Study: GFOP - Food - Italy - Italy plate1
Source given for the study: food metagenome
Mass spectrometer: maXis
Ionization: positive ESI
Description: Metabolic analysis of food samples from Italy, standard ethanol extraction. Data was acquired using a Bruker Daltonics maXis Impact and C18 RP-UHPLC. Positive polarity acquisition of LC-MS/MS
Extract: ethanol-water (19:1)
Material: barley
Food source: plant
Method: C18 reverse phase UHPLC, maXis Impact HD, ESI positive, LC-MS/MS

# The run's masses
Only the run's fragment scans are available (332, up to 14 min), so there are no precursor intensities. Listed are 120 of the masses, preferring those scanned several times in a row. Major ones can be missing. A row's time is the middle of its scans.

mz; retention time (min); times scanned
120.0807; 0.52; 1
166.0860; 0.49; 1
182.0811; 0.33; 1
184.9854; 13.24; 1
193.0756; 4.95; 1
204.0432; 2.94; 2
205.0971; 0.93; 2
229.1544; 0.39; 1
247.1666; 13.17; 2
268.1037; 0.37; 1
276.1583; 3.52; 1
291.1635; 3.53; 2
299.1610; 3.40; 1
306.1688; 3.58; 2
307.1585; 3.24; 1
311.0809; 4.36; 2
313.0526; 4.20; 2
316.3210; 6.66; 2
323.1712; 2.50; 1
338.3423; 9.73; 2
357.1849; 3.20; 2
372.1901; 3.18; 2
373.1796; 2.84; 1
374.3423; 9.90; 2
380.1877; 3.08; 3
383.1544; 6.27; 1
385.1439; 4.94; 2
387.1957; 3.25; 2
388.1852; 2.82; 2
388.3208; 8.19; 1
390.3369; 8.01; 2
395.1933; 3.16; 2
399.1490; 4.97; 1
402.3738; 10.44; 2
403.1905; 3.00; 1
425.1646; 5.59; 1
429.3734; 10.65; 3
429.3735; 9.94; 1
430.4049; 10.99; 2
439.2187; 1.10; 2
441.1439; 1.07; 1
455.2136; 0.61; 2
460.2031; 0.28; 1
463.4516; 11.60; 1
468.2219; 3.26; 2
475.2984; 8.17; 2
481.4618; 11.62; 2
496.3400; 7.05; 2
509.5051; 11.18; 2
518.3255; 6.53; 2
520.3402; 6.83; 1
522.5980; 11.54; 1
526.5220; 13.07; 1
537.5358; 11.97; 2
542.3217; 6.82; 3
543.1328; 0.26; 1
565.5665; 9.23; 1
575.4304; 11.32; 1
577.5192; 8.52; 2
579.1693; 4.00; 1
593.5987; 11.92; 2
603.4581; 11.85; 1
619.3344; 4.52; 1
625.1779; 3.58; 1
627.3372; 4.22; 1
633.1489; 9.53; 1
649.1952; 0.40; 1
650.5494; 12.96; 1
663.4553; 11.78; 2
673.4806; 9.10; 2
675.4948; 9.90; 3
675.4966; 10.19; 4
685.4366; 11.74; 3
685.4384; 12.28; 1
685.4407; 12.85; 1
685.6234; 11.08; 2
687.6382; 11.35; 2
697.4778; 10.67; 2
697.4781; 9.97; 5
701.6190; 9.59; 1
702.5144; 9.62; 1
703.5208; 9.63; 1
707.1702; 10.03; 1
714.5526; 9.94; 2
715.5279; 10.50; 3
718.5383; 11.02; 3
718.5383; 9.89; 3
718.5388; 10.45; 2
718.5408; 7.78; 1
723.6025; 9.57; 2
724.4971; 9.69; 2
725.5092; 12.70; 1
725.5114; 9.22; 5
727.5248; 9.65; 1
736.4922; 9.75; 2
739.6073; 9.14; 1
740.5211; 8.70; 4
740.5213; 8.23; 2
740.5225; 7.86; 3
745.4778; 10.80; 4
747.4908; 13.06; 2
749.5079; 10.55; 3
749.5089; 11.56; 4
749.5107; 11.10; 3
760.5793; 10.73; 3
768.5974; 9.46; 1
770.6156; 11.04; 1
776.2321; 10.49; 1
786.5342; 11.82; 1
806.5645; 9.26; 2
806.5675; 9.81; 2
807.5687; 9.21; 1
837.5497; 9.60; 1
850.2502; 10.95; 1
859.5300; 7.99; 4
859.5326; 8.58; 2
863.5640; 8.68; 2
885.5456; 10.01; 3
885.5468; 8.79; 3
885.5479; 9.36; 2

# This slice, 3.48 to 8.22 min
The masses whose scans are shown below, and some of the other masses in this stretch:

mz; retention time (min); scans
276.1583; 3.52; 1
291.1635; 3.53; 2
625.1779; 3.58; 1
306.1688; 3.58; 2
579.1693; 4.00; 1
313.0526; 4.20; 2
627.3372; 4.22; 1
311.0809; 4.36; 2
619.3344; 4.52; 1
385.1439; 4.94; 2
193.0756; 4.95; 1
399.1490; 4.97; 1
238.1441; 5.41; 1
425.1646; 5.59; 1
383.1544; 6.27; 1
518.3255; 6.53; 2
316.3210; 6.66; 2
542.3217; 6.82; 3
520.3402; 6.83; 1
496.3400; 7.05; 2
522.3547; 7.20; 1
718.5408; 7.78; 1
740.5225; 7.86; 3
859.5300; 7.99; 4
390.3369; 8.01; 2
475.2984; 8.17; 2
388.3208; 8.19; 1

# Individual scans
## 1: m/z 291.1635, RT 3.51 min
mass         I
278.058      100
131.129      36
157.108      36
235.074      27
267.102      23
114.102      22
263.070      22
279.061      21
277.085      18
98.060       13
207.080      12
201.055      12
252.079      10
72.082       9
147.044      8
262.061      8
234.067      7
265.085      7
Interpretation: By mass alone: 131.129 C5H15N4+, 114.102 C5H12N3+, 72.082 C4H10N+. No formula scored well. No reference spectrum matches.

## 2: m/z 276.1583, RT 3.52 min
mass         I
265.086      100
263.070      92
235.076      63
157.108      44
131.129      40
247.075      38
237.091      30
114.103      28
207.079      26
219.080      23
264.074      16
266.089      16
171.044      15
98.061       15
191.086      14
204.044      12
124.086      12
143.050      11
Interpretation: By mass alone: 157.108 C6H13N4O+, 131.129 C5H15N4+, 124.086 C6H10N3+, 98.061 C5H8NO+. No formula scored well. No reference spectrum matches.

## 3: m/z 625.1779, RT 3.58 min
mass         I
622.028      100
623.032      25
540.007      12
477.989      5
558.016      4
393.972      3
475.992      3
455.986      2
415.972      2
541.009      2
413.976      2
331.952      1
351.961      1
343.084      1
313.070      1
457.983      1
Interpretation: The ion is C28H33O16+. Much of the strong signal is not assigned to this ion.

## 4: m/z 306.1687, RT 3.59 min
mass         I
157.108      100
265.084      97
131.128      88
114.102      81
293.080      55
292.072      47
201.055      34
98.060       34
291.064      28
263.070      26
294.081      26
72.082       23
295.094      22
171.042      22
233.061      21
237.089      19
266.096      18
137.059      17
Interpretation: By mass alone: 157.108 C6H13N4O+, 114.102 C5H12N3+. No formula scored well. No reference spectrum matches.

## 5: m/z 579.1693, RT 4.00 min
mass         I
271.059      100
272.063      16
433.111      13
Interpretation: Tentatively Isorhoifolin, CC1OC(OCC2OC(Oc3cc(O)c4c(=O)cc(-c5ccc(O)cc5)oc4c3)C(O)C(O)C2O)C(O)C(O)C1O or a related isomer (C27H30O14, [M+H]+). Confidence 0.67.
Fragment ions: m/z 271.059 C15H11O5+ | m/z 433.111 C21H21O10+

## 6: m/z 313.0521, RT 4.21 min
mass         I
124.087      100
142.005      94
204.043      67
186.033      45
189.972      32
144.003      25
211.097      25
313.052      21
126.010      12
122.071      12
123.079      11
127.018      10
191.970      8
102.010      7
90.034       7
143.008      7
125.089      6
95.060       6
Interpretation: [M+H]+ of C12H13ClN4O2S; best candidate, uncertain: Cc1cc(C)nc(NS(=O)(=O)c2ccc(N)c(Cl)c2)n1. Confidence 0.65. Likely class: Benzene and substituted derivatives.
Ranked candidates for C12H13ClN4O2S [M+H]+: Cc1cc(C)nc(NS(=O)(=O)c2ccc(N)c(Cl)c2)n1, p=0.65 | Cc1cc(C)nc(NS(=O)(=O)c2ccc(N)cc2Cl)n1, p=0.05 | not listed, p=0.30
Fragment ions: m/z 90.034 C6H4N+ | m/z 95.060 C5H7N2+ | m/z 102.010 C4H5ClN+ | m/z 122.071 C6H8N3+ | m/z 123.079 C6H9N3+• | m/z 124.087 C6H10N3+ | m/z 126.010 C6H5ClN+ | m/z 142.005 C6H5ClNO+ | m/z 186.033 C6H8N3O2S+ | m/z 189.972 C6H5ClNO2S+ | m/z 211.097 C12H11N4+ | m/z 313.052 C12H14ClN4O2S+ precursor

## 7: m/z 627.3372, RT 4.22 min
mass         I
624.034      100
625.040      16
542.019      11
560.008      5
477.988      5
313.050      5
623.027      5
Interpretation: Ion C30H52NaO12+, likely [M+Na]+ of C30H52O12; structure open. Much of the strong signal is not assigned to this ion.

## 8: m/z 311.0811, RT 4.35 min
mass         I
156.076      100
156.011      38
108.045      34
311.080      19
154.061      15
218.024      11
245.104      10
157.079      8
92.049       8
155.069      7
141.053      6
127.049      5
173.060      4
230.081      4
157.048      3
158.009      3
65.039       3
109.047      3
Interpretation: [M+H]+ of C12H14N4O4S, probably Sulfadimethoxine, COc1cc(NS(=O)(=O)c2ccc(N)cc2)nc(OC)n1. Confidence 0.79. Likely class: Benzene and substituted derivatives.
Ranked candidates for C12H14N4O4S [M+H]+: Sulfadimethoxine, COc1cc(NS(=O)(=O)c2ccc(N)cc2)nc(OC)n1, p=0.79 | sulphamoprine, COc1cc(OC)nc(NS(=O)(=O)c2ccc(N)cc2)n1, p=0.09 | Sulfadoxine, COc1ncnc(NS(=O)(=O)c2ccc(N)cc2)c1OC, p=0.05 | not listed, p=0.07
Fragment ions: m/z 92.049 C6H6N+ (piece *c1ccc(N)cc1) | m/z 108.045 C6H6NO+ | m/z 154.061 C6H8N3O2+ (piece *Nc1cc(OC)nc(OC)n1) | m/z 156.011 C6H6NO2S+ (piece *S(=O)(=O)c1ccc(N)cc1) | m/z 156.076 C6H10N3O2+ (piece *Nc1cc(OC)nc(OC)n1) | m/z 218.024 C6H8N3O4S+ (piece *S(=O)(=O)Nc1cc(OC)nc(OC)n1) | m/z 245.104 C12H13N4O2+ loss of H2O2S | m/z 311.080 C12H15N4O4S+ precursor

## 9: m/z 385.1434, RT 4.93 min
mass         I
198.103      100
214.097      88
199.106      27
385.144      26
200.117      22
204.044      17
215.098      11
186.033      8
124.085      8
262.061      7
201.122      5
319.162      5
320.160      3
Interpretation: Ion C18H21N6O2S+, likely [M+H]+ of C18H20N6O2S; structure open. Confidence 0.97. Likely class: Benzene and substituted derivatives.
Ranked candidates for C18H20N6O2S [M+H]+: Cc1cc(C)nc(Nc2ccc(S(=O)(=O)Nc3nc(C)cc(C)n3)cc2)n1 (in silico), p=0.23 | not listed, p=0.77
Fragment ions: m/z 200.117 C12H14N3+ | m/z 214.097 C12H12N3O+ | m/z 262.061 C15H8N3O2+ | m/z 385.144 C18H21N6O2S+ precursor

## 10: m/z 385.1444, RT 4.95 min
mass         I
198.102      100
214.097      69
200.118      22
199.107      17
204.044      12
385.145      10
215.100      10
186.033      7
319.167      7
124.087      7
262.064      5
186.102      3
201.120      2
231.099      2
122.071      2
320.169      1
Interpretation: Ion C18H21N6O2S+, likely [M+H]+ of C18H20N6O2S; structure open.

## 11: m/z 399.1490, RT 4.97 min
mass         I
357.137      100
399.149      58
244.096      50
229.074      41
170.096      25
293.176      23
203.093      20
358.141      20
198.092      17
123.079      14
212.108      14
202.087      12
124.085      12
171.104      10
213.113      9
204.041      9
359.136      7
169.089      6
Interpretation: Ion C20H23N4O3S+, likely [M+H]+ of C20H22N4O3S; structure open. Confidence 0.80.
Ranked candidates for C20H22N4O3S [M+H]+: CC(=O)c1cc(C)n(-c2ccc(S(=O)(=O)Nc3nc(C)cc(C)n3)cc2)c1C (in silico), p=0.17 | not listed, p=0.83
Fragment ions: m/z 123.079 C6H9N3+• | m/z 170.096 C12H12N+ | m/z 171.104 C12H13N+• | m/z 198.092 C13H12NO+ | m/z 202.087 C12H12NO2+ | m/z 203.093 C10H11N4O+ | m/z 204.041 C9H6N3O3+ | m/z 212.108 C14H14NO+ | m/z 213.113 C12H13N4+ | m/z 229.074 C13H11NO3+• | m/z 244.096 C14H14NO3+ | m/z 293.176 C18H21N4+ | m/z 357.137 C18H21N4O2S+ loss of C2H2O | m/z 399.149 C20H23N4O3S+ precursor

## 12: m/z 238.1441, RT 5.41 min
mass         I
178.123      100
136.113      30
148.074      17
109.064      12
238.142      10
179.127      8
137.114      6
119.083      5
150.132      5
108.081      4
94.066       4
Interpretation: Ion C13H20NO3+, likely [M+H]+ of C13H19NO3; structure open. A better scan would help confirm this. Confidence 0.83.
Fragment ions: m/z 94.066 C6H8N+ | m/z 108.081 C7H10N+ | m/z 109.064 C7H9O+ | m/z 178.123 C11H16NO+ loss of C2H4O2 | m/z 238.142 C13H20NO3+ precursor

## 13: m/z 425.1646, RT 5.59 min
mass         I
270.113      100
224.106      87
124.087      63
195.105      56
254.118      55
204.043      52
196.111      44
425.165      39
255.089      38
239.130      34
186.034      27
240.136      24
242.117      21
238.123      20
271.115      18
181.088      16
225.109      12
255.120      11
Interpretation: Formula candidates: C22H25N4O3S+, score 0.25. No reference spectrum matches.

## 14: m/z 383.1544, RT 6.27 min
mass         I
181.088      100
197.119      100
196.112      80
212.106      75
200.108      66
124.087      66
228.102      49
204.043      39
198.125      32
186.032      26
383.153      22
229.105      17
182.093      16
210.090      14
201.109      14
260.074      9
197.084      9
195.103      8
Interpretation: Tentative composition C20H23N4O2S+. Confidence 0.78. Likely class: Benzene and substituted derivatives.
Fragment ions: m/z 124.087 C6H10N3+ | m/z 197.084 C8H13N4S+ | m/z 197.119 C14H15N+• | m/z 200.108 C13H14NO+ | m/z 228.102 C14H14NO2+ | m/z 260.074 C14H14NO2S+ | m/z 383.153 C20H23N4O2S+ precursor

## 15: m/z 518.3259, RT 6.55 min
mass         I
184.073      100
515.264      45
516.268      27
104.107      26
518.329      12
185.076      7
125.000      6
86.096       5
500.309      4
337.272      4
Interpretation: [M+H]+ of LPC 18:3, C26H48NO7P (rule-based lipid annotation).
Fragment ions: m/z 86.096 C5H12N+ | m/z 104.107 C5H14NO+ | m/z 125.000 C2H6O4P+ | m/z 184.073 C5H15NO4P+ | m/z 518.329 C26H49NO7P+ precursor

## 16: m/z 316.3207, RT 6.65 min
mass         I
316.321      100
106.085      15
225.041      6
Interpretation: The ion is C19H42NO2+. A better scan would help confirm this.

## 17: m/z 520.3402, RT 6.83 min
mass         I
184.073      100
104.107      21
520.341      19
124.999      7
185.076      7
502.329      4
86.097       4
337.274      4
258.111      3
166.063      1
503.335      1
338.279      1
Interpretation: LPC 18:2, C26H50NO7P, [M+H]+; lysophosphatidylcholine by its class-specific fragments.
Fragment ions: m/z 104.107 C5H14NO+ | m/z 124.999 C2H6O4P+ | m/z 184.073 C5H15NO4P+ | m/z 520.341 C26H51NO7P+ precursor

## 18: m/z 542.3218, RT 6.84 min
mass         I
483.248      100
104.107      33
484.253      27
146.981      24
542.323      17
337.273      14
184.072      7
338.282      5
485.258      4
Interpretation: Appears at about the same time as scan 17, and the two masses fit one molecule, C26H50NO7P, as [M+H]+ there and [M+Na]+ here. The ion is then C26H50NNaO7P+.
Fragment ions: m/z 104.107 C5H14NO+ | m/z 146.981 C2H5NaO4P+ | m/z 483.248 C23H41NaO7P+ loss of C3H9N | m/z 542.323 C26H50NNaO7P+ precursor

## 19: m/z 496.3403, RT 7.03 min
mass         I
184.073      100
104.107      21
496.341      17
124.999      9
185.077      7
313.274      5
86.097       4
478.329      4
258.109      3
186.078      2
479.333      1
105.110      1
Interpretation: LPC 16:0, C24H50NO7P, [M+H]+; lysophosphatidylcholine by its class-specific fragments.
Fragment ions: m/z 86.097 C5H12N+ | m/z 104.107 C5H14NO+ | m/z 124.999 C2H6O4P+ | m/z 184.073 C5H15NO4P+ | m/z 313.274 C19H37O3+ | m/z 478.329 C24H49NO6P+ loss of H2O | m/z 496.341 C24H51NO7P+ precursor

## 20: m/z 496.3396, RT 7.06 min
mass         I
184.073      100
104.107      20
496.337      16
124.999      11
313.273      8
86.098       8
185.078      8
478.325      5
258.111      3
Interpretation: Lipid: LPC 16:0 (C24H50NO7P, [M+H]+).
Fragment ions: m/z 104.107 C5H14NO+ | m/z 184.073 C5H15NO4P+ | m/z 313.273 C19H37O3+ | m/z 496.337 C24H51NO7P+ precursor

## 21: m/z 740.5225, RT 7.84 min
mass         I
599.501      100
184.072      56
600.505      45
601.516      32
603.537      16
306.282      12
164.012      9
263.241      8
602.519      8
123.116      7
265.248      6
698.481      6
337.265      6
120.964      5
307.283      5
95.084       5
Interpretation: The ion is C41H75NO8P+. Confidence 1.00. Likely class: Glycerophospholipids.
Fragment ions: m/z 599.501 C39H67O4+ | m/z 601.516 C39H69O4+ | m/z 603.537 C39H71O4+

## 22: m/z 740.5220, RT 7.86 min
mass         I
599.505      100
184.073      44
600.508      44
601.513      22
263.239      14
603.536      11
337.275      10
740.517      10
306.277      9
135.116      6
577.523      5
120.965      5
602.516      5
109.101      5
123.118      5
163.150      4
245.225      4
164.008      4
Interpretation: The ion is C41H75NO8P+. Confidence 1.00. Likely class: Glycerophospholipids.
Fragment ions: m/z 109.101 C8H13+ | m/z 123.118 C9H15+ | m/z 184.073 C5H15NO4P+ | m/z 245.225 C18H29+ | m/z 263.239 C18H31O+ | m/z 337.275 C21H37O3+ | m/z 599.505 C39H67O4+ | m/z 603.536 C39H71O4+ | m/z 740.517 C41H75NO8P+ precursor

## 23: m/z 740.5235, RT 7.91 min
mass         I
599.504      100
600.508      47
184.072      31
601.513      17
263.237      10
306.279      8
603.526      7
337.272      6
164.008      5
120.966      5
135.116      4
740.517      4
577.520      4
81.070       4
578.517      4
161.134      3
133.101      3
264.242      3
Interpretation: The ion is C41H75NO8P+. Confidence 1.00. Likely class: Glycerophospholipids.
Fragment ions: m/z 184.072 C5H15NO4P+ | m/z 263.237 C18H31O+ | m/z 306.279 C20H36NO+ | m/z 337.272 C21H37O3+ | m/z 599.504 C39H67O4+ | m/z 740.517 C41H75NO8P+ precursor

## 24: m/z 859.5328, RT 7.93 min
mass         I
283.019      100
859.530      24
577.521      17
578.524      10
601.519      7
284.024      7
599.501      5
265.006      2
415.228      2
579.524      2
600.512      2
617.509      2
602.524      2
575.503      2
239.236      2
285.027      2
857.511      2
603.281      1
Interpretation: Ion C43H81NaO13P+, likely [M+Na]+ of C43H81O13P; structure open. Confidence 0.96. Likely class: Glycerophospholipids.
Fragment ions: m/z 283.019 C6H13NaO9P+ | m/z 577.521 C37H69O4+ | m/z 859.530 C43H81NaO13P+ precursor

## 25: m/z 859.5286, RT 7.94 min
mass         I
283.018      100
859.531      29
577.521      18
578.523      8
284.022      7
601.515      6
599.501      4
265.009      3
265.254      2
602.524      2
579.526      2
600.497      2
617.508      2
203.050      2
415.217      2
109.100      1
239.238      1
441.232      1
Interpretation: Ion C43H81NaO13P+, likely [M+Na]+ of C43H81O13P; structure open. Confidence 0.97. Likely class: Glycerophospholipids.
Fragment ions: m/z 283.018 C6H13NaO9P+ | m/z 577.521 C37H69O4+ | m/z 859.531 C43H81NaO13P+ precursor

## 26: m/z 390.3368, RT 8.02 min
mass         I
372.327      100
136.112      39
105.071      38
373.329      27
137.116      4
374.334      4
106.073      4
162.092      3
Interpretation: Ion C25H44NO2+, likely [M+H]+ of C25H43NO2; structure open. Confidence 0.99. Likely class: Fatty Acyls.
Fragment ions: m/z 105.071 C8H9+ | m/z 136.112 C9H14N+ | m/z 372.327 C25H42NO+ loss of H2O

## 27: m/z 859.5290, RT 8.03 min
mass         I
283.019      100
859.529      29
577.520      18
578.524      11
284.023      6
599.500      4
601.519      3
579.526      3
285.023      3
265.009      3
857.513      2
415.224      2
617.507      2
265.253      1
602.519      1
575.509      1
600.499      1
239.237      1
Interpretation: Ion C43H81NaO13P+, likely [M+Na]+ of C43H81O13P; structure open. Confidence 0.97. Likely class: Glycerophospholipids.
Fragment ions: m/z 283.019 C6H13NaO9P+ | m/z 859.529 C43H81NaO13P+ precursor

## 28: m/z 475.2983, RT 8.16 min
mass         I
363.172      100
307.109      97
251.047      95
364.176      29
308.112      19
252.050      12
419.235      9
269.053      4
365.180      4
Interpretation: Ion C28H44O4P+, likely [M+H]+ of C28H43O4P; structure open. Confidence 0.90. Likely class: Organic phosphoric acids and derivatives.
Fragment ions: m/z 251.047 C12H12O4P+ | m/z 307.109 C16H20O4P+ | m/z 363.172 C20H28O4P+ | m/z 419.235 C24H36O4P+ loss of C4H8

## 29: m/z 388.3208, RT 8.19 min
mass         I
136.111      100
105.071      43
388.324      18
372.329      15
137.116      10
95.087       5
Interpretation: Tentative composition C25H42NO2+. Confidence 0.90.
Fragment ions: m/z 105.071 C8H9+ | m/z 136.111 C9H14N+ | m/z 388.324 C25H42NO2+ precursor

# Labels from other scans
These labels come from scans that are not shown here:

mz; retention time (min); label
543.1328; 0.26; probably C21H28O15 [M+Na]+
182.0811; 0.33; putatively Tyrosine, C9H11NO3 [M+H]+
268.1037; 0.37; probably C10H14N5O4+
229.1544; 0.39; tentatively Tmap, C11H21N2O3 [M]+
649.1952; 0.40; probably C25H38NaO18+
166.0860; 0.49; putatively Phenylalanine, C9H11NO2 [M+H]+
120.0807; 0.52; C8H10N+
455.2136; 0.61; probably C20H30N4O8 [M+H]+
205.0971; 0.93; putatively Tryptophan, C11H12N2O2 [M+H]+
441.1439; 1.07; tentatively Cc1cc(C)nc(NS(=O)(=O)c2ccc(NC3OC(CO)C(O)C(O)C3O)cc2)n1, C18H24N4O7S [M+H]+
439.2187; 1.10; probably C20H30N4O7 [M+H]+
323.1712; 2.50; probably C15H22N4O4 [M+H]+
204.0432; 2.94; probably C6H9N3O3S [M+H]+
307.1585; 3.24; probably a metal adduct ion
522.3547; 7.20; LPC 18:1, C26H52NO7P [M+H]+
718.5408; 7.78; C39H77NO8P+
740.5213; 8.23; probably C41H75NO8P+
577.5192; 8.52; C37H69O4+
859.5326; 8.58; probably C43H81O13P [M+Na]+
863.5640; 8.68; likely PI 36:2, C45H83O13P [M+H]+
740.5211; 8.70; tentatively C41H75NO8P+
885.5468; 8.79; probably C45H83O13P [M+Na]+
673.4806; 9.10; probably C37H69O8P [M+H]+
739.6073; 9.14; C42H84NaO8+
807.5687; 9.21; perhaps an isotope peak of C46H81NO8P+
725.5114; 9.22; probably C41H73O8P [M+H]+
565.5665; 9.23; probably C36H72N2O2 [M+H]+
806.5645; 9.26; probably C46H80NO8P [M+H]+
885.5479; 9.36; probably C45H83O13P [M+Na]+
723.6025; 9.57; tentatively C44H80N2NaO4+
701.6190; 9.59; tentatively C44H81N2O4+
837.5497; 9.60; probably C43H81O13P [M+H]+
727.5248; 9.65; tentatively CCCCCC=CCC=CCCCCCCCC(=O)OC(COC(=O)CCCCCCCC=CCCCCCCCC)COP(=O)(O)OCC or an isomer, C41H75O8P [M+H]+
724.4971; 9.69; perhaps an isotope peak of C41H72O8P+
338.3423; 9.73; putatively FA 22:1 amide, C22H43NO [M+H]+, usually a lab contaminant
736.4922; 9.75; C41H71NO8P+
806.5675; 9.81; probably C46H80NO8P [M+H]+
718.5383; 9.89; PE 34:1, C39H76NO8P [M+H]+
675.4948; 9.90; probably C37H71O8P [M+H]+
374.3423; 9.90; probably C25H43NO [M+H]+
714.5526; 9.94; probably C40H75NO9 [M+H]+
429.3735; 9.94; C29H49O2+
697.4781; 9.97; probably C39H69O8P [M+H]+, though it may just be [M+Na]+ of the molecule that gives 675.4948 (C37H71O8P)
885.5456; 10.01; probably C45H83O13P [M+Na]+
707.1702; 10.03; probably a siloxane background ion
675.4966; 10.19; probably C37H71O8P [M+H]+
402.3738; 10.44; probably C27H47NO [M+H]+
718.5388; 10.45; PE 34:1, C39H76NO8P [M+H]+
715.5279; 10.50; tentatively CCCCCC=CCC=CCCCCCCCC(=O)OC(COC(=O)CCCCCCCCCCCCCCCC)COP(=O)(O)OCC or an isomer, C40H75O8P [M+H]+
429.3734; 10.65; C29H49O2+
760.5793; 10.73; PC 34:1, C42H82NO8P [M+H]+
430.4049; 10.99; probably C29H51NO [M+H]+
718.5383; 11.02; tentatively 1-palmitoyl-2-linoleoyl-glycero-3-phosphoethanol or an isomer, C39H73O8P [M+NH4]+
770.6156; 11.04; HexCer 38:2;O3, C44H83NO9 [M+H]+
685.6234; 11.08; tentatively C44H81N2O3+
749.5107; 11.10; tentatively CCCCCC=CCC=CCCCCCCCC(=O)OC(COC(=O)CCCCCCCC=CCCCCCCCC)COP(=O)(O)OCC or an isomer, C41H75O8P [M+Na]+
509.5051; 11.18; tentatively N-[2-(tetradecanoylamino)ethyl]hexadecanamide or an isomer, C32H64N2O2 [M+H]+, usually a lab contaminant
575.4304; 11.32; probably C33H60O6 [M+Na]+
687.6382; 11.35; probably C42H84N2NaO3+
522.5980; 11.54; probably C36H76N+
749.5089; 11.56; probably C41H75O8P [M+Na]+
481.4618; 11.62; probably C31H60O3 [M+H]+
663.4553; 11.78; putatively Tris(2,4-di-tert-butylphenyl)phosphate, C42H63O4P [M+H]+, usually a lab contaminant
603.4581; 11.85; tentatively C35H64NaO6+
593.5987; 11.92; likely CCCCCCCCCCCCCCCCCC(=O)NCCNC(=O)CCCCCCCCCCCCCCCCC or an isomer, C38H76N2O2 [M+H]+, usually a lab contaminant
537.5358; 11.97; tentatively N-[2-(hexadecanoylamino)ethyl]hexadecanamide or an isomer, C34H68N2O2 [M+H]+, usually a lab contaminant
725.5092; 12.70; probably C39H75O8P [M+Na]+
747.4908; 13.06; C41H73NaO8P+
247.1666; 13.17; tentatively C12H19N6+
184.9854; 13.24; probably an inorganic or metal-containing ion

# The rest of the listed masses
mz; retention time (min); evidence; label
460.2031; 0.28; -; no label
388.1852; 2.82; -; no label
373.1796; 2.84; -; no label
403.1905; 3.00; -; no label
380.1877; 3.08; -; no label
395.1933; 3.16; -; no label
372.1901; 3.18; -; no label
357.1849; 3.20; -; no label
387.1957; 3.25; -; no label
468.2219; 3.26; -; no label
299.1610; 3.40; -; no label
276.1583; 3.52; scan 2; no label
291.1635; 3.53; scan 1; no label
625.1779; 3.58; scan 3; probably C28H33O16+ (the spectrum may be mixed)
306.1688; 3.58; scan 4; no label
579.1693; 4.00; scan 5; tentatively Isorhoifolin or an isomer, C27H30O14 [M+H]+
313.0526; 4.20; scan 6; tentatively Cc1cc(C)nc(NS(=O)(=O)c2ccc(N)c(Cl)c2)n1, C12H13ClN4O2S [M+H]+, often an added standard
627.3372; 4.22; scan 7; probably C30H52O12 [M+Na]+ (the spectrum may be mixed)
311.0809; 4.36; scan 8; likely Sulfadimethoxine, C12H14N4O4S [M+H]+, often an added standard
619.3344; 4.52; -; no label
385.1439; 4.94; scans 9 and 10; probably C18H20N6O2S [M+H]+
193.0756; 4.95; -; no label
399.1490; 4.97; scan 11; probably C20H22N4O3S [M+H]+
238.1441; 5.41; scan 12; probably C13H19NO3 [M+H]+
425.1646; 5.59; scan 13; no label
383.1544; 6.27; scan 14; tentatively C20H23N4O2S+
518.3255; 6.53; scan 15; LPC 18:3, C26H48NO7P [M+H]+
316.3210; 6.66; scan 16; probably C19H42NO2+
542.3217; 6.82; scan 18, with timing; probably [M+Na]+ of the molecule that gives 520.3402 (LPC 18:2)
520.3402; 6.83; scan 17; LPC 18:2, C26H50NO7P [M+H]+
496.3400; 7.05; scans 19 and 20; LPC 16:0, C24H50NO7P [M+H]+
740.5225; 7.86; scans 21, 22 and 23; C41H75NO8P+
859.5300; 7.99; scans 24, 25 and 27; probably C43H81O13P [M+Na]+
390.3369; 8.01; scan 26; probably C25H43NO2 [M+H]+
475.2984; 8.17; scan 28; probably C28H43O4P [M+H]+
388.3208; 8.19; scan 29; tentatively C25H42NO2+
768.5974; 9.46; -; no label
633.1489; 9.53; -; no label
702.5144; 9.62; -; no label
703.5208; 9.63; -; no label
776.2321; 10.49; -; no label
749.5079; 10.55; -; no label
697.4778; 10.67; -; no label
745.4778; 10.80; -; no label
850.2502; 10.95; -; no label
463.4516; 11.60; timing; probably [M+H-H2O]+ of the molecule that gives 481.4618 (C31H60O3)
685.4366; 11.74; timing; probably [M+Na]+ of the molecule that gives 663.4553 (putatively Tris(2,4-di-tert-butylphenyl)phosphate), usually a lab contaminant
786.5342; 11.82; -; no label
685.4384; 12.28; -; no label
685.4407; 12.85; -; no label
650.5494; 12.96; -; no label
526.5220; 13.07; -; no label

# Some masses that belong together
- At 6.83 min, 2 masses probably come from one molecule, LPC 18:2 (C26H50NO7P): 520.3402 [M+H]+ and 542.3217 [M+Na]+.
- At 11.62 min, 2 masses probably come from one molecule, C31H60O3: 481.4618 [M+H]+ and 463.4516 [M+H-H2O]+.
- At 11.78 min, 2 masses probably come from one molecule, putatively Tris(2,4-di-tert-butylphenyl)phosphate (C42H63O4P), usually a lab contaminant: 663.4553 [M+H]+ and 685.4366 [M+Na]+.